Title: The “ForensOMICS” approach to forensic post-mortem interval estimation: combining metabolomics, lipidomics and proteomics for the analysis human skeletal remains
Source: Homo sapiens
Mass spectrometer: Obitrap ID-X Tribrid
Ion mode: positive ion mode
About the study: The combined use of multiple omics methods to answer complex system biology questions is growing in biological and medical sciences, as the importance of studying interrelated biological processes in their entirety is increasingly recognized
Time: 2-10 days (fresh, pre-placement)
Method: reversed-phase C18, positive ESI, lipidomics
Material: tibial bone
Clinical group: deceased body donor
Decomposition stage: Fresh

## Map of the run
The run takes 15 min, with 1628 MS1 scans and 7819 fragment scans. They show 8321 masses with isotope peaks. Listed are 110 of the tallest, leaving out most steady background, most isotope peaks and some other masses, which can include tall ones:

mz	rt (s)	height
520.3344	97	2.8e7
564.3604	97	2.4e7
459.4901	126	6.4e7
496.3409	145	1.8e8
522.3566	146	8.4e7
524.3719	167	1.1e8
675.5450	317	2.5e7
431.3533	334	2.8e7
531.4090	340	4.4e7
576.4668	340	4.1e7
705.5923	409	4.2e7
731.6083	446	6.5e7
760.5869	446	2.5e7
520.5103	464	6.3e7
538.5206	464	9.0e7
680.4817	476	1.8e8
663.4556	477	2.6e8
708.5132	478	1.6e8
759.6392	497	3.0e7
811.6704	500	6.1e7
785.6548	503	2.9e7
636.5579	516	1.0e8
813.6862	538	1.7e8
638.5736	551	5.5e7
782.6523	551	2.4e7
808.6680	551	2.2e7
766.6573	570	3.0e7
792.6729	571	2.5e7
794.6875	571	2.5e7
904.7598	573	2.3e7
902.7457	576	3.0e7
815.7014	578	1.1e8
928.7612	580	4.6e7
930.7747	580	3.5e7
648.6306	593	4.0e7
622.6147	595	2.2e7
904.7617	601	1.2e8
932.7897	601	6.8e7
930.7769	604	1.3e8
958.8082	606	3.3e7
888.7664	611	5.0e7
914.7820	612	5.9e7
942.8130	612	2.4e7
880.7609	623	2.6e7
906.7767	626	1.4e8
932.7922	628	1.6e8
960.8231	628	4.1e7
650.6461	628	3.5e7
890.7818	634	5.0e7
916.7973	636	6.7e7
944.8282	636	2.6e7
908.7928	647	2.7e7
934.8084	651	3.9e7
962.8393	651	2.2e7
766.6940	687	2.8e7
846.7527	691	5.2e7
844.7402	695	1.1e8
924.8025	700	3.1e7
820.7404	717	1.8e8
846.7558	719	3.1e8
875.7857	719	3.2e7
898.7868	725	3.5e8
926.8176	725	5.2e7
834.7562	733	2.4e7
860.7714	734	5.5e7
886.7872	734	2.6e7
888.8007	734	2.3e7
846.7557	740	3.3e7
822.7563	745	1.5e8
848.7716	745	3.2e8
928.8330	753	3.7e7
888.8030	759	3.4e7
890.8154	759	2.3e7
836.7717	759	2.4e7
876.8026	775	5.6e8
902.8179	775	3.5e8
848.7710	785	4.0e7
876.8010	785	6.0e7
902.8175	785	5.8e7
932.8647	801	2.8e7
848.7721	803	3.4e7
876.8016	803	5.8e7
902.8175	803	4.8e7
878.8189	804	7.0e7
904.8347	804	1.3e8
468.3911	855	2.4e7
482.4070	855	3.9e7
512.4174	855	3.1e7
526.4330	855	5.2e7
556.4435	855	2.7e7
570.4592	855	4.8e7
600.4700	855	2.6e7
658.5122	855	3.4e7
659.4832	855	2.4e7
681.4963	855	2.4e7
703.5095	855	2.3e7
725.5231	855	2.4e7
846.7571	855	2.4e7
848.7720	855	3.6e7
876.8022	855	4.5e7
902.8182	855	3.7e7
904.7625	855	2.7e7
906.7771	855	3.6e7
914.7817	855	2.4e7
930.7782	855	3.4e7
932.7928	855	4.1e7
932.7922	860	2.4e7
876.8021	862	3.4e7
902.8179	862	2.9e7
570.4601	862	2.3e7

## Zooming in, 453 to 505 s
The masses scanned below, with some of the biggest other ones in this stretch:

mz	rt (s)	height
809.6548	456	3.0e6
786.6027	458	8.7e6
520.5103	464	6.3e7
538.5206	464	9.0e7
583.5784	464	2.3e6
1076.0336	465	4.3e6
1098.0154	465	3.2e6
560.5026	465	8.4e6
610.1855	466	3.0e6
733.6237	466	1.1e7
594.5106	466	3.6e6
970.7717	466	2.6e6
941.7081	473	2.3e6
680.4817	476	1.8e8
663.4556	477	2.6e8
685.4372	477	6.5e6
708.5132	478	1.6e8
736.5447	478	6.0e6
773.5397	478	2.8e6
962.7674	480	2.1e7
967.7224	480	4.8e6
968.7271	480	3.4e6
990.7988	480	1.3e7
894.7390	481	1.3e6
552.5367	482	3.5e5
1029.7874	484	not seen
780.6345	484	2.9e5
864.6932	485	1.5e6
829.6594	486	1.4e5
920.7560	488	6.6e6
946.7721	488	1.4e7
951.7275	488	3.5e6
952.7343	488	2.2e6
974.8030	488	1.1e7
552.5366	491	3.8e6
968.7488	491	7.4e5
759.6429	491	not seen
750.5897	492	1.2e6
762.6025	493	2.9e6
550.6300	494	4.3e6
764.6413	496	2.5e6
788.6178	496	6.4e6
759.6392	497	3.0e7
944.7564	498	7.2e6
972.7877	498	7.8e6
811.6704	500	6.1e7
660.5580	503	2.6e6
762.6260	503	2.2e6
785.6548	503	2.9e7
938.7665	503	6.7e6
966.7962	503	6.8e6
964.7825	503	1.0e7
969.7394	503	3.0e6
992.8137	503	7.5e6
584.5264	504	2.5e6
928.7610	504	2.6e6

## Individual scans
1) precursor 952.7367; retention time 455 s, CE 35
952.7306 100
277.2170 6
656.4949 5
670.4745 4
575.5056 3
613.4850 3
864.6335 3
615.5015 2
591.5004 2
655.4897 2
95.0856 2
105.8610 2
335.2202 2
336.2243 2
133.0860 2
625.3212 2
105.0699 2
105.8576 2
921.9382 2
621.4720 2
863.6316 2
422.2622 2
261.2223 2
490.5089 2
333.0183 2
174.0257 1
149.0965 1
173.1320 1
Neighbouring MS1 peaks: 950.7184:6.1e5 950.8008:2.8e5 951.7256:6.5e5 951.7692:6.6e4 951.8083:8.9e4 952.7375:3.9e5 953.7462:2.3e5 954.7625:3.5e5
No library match. No formula scored well. Fragments with one fitting formula: 173.1320 C13H17+, 149.0965 C10H13O+, 105.0699 C8H9+, 95.0856 C7H11+.

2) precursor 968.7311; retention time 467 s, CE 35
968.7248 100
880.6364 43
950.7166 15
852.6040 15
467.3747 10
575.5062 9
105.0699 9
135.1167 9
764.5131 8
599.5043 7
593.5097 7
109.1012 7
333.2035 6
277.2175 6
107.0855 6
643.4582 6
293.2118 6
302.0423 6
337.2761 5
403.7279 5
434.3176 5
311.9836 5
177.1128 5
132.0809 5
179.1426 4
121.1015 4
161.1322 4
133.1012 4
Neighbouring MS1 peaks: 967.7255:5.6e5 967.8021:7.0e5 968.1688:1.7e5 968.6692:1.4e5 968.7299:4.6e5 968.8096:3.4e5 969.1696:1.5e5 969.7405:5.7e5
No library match. No formula scored well. Precursor loses H2O to 950.7166. Fragments with one fitting formula: 161.1322 C12H17+, 135.1167 C10H15+, 132.0809 C9H10N+, 121.1015 C9H13+, 109.1012 C8H13+, 107.0855 C8H11+, 105.0699 C8H9+. The spectrum may be mixed.

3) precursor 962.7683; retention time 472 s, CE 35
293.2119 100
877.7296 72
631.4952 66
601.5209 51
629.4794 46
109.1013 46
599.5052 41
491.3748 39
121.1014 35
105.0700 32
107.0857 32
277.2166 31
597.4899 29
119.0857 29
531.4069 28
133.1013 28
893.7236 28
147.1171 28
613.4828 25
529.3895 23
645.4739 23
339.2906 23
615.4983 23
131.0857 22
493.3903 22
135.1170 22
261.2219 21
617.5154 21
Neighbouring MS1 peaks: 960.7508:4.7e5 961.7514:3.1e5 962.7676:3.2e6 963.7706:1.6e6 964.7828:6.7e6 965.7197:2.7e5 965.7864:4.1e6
Ion formula probably C57H104NO10+.
Fragment ions:
  105.0700 C8H9+
  107.0857 C8H11+
  109.1013 C8H13+
  119.0857 C9H11+
  121.1014 C9H13+
  131.0857 C10H11+
  135.1170 C10H15+
  147.1171 C11H15+
  261.2219 C18H29O+
  277.2166 C18H29O2+
  293.2119 C18H29O3+
  339.2906 C21H39O3+
  491.3748 C30H51O5+
  493.3903 C30H53O5+
  531.4069 C33H55O5+
  597.4899 C39H65O4+
  599.5052 C39H67O4+
  601.5209 C39H69O4+
  613.4828 C39H65O5+
  615.4983 C39H67O5+
  617.5154 C39H69O5+
  629.4794 C39H65O6+
  631.4952 C39H67O6+
  645.4739 C39H65O7+

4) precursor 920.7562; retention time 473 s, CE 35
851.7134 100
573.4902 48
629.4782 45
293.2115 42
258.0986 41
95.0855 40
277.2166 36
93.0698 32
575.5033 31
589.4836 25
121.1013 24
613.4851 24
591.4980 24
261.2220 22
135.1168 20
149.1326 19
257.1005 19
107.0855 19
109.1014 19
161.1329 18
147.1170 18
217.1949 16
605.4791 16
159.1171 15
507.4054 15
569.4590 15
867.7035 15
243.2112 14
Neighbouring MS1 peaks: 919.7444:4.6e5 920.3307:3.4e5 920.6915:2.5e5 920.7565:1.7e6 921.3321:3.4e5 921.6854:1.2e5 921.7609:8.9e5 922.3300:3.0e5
Ion formula probably C55H102NO9+.
Fragment ions:
  93.0698 C7H9+
  95.0855 C7H11+
  107.0855 C8H11+
  109.1014 C8H13+
  121.1013 C9H13+
  135.1168 C10H15+
  147.1170 C11H15+
  149.1326 C11H17+
  159.1171 C12H15+
  161.1329 C12H17+
  217.1949 C16H25+
  243.2112 C18H27+
  261.2220 C18H29O+
  277.2166 C18H29O2+
  293.2115 C18H29O3+
  507.4054 C31H55O5+
  573.4902 C37H65O4+
  575.5033 C37H67O4+
  589.4836 C37H65O5+
  591.4980 C37H67O5+
  605.4791 C37H65O6+

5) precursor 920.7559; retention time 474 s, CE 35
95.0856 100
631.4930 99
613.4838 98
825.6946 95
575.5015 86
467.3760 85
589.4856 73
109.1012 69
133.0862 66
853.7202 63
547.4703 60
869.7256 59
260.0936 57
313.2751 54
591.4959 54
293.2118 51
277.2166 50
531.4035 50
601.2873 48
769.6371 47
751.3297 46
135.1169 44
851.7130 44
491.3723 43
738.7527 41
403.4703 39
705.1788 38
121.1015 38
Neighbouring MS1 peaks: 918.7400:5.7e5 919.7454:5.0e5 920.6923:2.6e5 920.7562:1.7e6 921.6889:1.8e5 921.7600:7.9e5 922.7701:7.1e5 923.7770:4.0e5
Ion formula probably C55H102NO9+. A better scan would help confirm this.
Fragment ions:
  95.0856 C7H11+
  109.1012 C8H13+
  121.1015 C9H13+
  135.1169 C10H15+
  277.2166 C18H29O2+
  293.2118 C18H29O3+
  313.2751 C19H37O3+
  467.3760 C31H49NO2+•
  491.3723 C30H51O5+
  531.4035 C33H55O5+
  547.4703 C35H63O4+
  575.5015 C37H67O4+
  631.4930 C39H67O6+
  825.6946 C53H93O6+

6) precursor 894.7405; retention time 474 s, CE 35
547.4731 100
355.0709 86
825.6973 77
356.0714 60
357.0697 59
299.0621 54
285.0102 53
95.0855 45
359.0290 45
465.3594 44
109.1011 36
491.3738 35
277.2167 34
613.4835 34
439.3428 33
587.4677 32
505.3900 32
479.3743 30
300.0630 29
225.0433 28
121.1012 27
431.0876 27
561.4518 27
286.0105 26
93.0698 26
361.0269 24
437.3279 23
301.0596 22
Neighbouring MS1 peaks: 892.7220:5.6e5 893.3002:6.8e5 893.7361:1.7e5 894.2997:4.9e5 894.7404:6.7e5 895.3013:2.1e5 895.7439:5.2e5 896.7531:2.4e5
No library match. No formula scored well. Fragments with one fitting formula: 121.1012 C9H13+, 109.1011 C8H13+, 95.0855 C7H11+, 93.0698 C7H9+. The spectrum may be mixed.

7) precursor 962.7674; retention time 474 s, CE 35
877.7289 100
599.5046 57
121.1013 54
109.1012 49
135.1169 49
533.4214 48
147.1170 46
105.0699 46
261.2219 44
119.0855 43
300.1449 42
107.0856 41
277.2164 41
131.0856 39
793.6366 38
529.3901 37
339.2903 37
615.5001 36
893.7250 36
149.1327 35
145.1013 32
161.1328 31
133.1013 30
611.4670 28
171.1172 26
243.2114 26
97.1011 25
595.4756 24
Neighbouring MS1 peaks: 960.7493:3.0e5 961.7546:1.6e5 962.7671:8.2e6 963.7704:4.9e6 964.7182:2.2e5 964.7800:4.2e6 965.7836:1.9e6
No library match. No formula scored well. Fragments with one fitting formula: 171.1172 C13H15+, 161.1328 C12H17+, 149.1327 C11H17+, 147.1170 C11H15+, 145.1013 C11H13+, 135.1169 C10H15+, 131.0856 C10H11+, 121.1013 C9H13+, 119.0855 C9H11+, 109.1012 C8H13+, 107.0856 C8H11+, 105.0699 C8H9+, 97.1011 C7H13+.

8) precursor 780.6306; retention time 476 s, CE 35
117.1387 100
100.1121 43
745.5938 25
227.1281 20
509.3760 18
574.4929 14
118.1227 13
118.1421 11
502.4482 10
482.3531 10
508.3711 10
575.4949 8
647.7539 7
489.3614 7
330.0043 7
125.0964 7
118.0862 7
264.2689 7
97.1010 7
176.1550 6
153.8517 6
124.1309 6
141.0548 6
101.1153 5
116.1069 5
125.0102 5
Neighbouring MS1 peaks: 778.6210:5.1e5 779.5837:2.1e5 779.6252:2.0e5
Ion formula probably C46H87NO6P+. Another ion of the same compound would help confirm this.

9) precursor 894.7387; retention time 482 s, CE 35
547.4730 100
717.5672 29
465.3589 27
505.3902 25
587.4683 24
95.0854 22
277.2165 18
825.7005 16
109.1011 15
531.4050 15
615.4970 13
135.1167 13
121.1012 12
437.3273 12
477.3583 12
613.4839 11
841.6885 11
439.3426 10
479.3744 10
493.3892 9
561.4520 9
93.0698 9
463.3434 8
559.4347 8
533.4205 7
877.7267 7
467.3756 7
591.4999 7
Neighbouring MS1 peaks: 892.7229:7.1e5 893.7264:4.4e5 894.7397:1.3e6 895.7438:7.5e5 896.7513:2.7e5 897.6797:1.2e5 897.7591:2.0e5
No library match. No formula scored well. Fragments with one fitting formula: 135.1167 C10H15+, 121.1012 C9H13+, 109.1011 C8H13+, 95.0854 C7H11+, 93.0698 C7H9+.

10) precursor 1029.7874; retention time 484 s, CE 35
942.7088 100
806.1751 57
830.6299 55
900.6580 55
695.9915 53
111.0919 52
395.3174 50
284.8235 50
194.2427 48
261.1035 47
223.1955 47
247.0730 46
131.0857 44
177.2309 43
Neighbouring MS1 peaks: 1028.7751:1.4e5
Ion formula probably C67H106NaO6+. Another ion of the same compound would help confirm this. Some main peaks are unassigned, so the spectrum may be mixed.

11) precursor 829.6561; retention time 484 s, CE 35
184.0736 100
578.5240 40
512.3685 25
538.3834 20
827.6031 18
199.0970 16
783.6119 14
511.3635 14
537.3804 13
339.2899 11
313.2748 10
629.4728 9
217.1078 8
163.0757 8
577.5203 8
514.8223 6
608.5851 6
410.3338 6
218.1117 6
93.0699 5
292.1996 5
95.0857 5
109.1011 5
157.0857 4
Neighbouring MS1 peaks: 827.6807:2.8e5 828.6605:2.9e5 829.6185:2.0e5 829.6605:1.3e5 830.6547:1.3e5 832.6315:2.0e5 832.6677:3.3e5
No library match. No formula scored well. Fragments with one fitting formula: 95.0857 C7H11+, 93.0699 C7H9+. The spectrum may be mixed.

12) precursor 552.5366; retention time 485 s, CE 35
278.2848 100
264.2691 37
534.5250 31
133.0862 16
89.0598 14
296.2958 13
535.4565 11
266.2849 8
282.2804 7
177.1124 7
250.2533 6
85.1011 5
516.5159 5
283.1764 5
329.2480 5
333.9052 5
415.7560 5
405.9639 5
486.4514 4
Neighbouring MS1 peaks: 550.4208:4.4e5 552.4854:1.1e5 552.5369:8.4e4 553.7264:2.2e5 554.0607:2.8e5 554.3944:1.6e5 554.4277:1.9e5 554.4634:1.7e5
Likely formula C35H69NO3 ([M+H]+, ion C35H70NO3+).
Fragment ions:
  85.1011 C6H13+
  250.2533 C17H32N+
  264.2691 C18H34N+
  266.2849 C18H36N+
  278.2848 C19H36N+
  282.2804 C18H36NO+
  296.2958 C19H38NO+
  516.5159 C35H66NO+ (2 H2O lost)
  534.5250 C35H68NO2+ (H2O lost)

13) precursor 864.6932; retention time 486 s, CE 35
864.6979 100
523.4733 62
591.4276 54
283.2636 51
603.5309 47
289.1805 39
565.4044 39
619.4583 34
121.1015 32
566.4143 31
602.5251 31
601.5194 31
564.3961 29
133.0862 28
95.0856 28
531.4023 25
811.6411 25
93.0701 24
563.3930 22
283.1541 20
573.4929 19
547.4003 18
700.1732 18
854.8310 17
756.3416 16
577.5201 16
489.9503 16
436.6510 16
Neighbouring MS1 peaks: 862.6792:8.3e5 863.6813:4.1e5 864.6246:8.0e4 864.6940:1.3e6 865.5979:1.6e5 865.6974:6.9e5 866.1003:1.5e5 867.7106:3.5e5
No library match. No formula scored well. Fragments with one fitting formula: 121.1015 C9H13+, 95.0856 C7H11+, 93.0701 C7H9+.

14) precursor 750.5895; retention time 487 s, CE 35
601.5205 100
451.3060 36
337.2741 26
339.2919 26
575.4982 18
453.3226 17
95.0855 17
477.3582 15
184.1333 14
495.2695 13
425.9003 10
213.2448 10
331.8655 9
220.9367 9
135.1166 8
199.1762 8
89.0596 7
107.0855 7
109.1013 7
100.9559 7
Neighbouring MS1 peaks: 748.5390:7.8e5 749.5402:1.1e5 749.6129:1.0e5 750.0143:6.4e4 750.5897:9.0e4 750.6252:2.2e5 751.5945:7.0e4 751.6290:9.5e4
Composition C44H80NO8+; not identified further. Likely class: Glycerolipids.
Fragment ions:
  95.0855 C7H11+
  107.0855 C8H11+
  109.1013 C8H13+
  135.1166 C10H15+
  184.1333 C10H18NO2+
  337.2741 C21H37O3+
  339.2919 C24H37N+•
  451.3060 C26H43O6+
  453.3226 C26H45O6+
  477.3582 C29H49O5+
  601.5205 C39H69O4+

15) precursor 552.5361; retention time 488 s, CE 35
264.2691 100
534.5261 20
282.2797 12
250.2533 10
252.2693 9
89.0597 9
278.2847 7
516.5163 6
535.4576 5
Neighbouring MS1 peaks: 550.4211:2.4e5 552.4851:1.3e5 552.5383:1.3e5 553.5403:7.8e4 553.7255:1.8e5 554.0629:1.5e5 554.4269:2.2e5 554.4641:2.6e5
Cer 18:1;O2/17:0, C35H69NO3, [M+H]+; ceramide by its class-specific fragments.
Fragment ions:
  250.2533 C17H32N+
  252.2693 C17H34N+
  264.2691 C18H34N+
  278.2847 C19H36N+
  282.2797 C18H36NO+
  516.5163 C35H66NO+ (2 H2O lost)
  534.5261 C35H68NO2+ (H2O lost)

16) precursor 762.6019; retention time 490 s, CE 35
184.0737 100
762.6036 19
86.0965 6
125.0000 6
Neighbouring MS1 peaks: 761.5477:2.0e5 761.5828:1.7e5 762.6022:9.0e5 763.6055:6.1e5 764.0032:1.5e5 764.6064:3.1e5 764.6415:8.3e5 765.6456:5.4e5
phosphatidylcholine; PC 34:0; C42H84NO8P; [M+H]+. Sum composition; the individual chains are not resolved.
Fragment ions:
  86.0965 C5H12N+
  125.0000 C2H6O4P+
  184.0737 C5H15NO4P+
  762.6036 C42H85NO8P+ precursor

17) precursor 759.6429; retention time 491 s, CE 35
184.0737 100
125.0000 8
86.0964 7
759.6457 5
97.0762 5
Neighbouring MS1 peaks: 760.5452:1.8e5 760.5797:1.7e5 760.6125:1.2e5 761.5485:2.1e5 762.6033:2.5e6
Lipid SM 38:1;O2 (C43H87N2O6P, [M+H]+); chains and positions are not fixed.
Fragment ions:
  86.0964 C5H12N+
  97.0762 C5H9N2+
  125.0000 C2H6O4P+
  184.0737 C5H15NO4P+
  759.6457 C43H88N2O6P+ precursor

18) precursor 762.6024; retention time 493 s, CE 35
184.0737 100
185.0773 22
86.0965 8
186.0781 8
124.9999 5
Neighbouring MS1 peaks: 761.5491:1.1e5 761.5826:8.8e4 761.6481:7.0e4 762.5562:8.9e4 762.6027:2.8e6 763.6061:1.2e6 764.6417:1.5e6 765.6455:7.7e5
Level 3: PC 34:0 | C42H84NO8P | [M+H]+. Sum composition; the individual chains are not resolved.
Fragment ions:
  86.0965 C5H12N+
  124.9999 C2H6O4P+
  184.0737 C5H15NO4P+

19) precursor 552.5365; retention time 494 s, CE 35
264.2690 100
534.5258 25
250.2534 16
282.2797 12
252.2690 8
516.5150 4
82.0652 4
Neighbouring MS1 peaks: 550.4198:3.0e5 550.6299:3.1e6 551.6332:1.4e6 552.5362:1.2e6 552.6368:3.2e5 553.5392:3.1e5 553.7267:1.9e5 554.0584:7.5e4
Level 3: Cer 18:1;O2/17:0 | C35H69NO3 | [M+H]+. Double-bond positions are not determined.
Fragment ions:
  82.0652 C5H8N+
  250.2534 C17H32N+
  252.2690 C17H34N+
  264.2690 C18H34N+
  282.2797 C18H36NO+
  516.5150 C35H66NO+ (2 H2O lost)
  534.5258 C35H68NO2+ (H2O lost)

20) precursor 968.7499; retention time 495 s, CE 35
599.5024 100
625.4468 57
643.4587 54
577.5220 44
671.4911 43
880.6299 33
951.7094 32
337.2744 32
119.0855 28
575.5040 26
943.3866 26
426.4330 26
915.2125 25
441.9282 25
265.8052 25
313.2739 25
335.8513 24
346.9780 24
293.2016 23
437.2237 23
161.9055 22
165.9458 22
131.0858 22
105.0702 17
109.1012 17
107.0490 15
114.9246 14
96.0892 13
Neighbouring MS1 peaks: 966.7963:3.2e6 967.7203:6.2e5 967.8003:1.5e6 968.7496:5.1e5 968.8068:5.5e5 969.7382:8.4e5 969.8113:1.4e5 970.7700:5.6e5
Ion formula probably C57H103NNaO9+. Another ion of the same compound would help confirm this. The spectrum may be mixed.
Fragment ions:
  105.0702 C8H9+
  107.0490 C7H7O+
  109.1012 C8H13+
  119.0855 C9H11+
  131.0858 C10H11+
  313.2739 C19H37O3+
  337.2744 C21H37O3+
  575.5040 C37H67O4+
  643.4587 C39H63O7+
  671.4911 C41H67O7+

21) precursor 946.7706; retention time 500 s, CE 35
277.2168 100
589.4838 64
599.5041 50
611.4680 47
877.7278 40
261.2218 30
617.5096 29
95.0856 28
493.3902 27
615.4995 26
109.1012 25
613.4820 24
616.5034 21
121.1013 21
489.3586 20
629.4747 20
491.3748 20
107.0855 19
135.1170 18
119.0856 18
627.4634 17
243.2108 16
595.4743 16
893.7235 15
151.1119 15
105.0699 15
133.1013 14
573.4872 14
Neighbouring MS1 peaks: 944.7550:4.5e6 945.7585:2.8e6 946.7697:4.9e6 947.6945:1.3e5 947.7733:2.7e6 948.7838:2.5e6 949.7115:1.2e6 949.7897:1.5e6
Ion formula probably C57H104NO9+.
Fragment ions:
  95.0856 C7H11+
  105.0699 C8H9+
  107.0855 C8H11+
  109.1012 C8H13+
  119.0856 C9H11+
  121.1013 C9H13+
  135.1170 C10H15+
  151.1119 C10H15O+
  243.2108 C18H27+
  261.2218 C18H29O+
  277.2168 C18H29O2+
  489.3586 C30H49O5+
  491.3748 C30H51O5+
  493.3902 C30H53O5+
  573.4872 C37H65O4+
  589.4838 C37H65O5+
  599.5041 C39H67O4+
  613.4820 C39H65O5+
  615.4995 C39H67O5+
  893.7235 C57H97O7+ (2 H2O + NH3 lost)

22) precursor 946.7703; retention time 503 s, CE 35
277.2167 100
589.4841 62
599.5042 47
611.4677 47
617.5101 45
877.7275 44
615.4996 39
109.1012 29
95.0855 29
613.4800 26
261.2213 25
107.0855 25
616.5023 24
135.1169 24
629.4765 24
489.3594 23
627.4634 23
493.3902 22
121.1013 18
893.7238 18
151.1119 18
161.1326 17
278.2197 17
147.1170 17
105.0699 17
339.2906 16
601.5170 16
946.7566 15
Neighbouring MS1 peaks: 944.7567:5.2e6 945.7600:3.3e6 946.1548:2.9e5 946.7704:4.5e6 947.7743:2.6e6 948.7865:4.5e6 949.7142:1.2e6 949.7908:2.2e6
Ion formula probably C57H104NO9+.
Fragment ions:
  95.0855 C7H11+
  105.0699 C8H9+
  107.0855 C8H11+
  109.1012 C8H13+
  121.1013 C9H13+
  135.1169 C10H15+
  147.1170 C11H15+
  151.1119 C10H15O+
  161.1326 C12H17+
  261.2213 C18H29O+
  277.2167 C18H29O2+
  339.2906 C21H39O3+
  489.3594 C30H49O5+
  493.3902 C30H53O5+
  589.4841 C37H65O5+
  599.5042 C39H67O4+
  601.5170 C39H69O4+
  615.4996 C39H67O5+
  629.4765 C39H65O6+
  893.7238 C57H97O7+ (2 H2O + NH3 lost)

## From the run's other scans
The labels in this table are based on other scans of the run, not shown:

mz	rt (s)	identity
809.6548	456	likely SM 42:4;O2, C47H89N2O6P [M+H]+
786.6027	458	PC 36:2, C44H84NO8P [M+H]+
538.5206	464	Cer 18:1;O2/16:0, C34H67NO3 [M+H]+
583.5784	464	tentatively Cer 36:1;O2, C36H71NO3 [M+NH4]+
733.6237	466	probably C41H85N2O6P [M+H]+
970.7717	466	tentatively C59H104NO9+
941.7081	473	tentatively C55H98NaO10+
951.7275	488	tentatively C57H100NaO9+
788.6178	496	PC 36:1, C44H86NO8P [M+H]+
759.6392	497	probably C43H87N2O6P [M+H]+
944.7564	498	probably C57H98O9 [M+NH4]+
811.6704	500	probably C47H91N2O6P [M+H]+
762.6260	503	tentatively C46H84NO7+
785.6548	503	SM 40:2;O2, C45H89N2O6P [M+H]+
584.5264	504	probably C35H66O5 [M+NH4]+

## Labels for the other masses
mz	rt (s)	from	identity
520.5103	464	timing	probably [M+H-H2O]+ of the molecule that gives 538.5206 (Cer 18:1;O2/16:0)
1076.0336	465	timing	probably [2M+H]+ of the molecule that gives 538.5206 (Cer 18:1;O2/16:0)
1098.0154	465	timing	probably [2M+Na]+ of the molecule that gives 538.5206 (Cer 18:1;O2/16:0)
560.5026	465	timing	probably [M+Na]+ of the molecule that gives 538.5206 (Cer 18:1;O2/16:0)
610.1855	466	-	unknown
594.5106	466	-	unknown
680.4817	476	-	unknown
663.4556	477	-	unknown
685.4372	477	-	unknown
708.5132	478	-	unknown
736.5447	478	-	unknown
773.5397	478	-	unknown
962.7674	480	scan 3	tentatively C57H104NO10+
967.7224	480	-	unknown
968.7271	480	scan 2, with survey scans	probably an isotope peak of 967.7224
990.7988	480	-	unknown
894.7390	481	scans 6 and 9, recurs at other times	unknown (perhaps background, or a peak's tail)
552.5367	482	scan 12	probably C35H69NO3 [M+H]+
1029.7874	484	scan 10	tentatively C67H106NaO6+ (the spectrum may be mixed) (not in the survey scan, so doubtful)
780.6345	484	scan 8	tentatively C46H87NO6P+
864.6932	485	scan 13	unknown
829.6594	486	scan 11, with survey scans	probably an isotope peak of 828.6591
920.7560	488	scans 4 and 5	tentatively C55H102NO9+
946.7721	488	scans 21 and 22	tentatively C57H104NO9+
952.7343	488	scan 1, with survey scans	probably an isotope peak of 951.7275
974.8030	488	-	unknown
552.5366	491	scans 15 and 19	Cer 18:1;O2/17:0, C35H69NO3 [M+H]+
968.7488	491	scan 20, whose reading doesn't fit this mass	unknown
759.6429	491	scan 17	SM 38:1;O2, C43H87N2O6P [M+H]+ (not in the survey scan, so doubtful)
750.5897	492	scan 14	C44H80NO8+
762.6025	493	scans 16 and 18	PC 34:0, C42H84NO8P [M+H]+
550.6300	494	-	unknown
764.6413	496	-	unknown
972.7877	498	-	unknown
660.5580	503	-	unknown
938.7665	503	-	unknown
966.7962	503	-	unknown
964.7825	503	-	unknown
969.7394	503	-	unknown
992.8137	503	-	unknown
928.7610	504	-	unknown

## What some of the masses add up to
- At 464 s, 5 masses probably come from one molecule, Cer 18:1;O2/16:0 (C34H67NO3): 538.5206 [M+H]+, 560.5026 [M+Na]+, 520.5103 [M+H-H2O]+, 1076.0336 [2M+H]+ and 1098.0154 [2M+Na]+.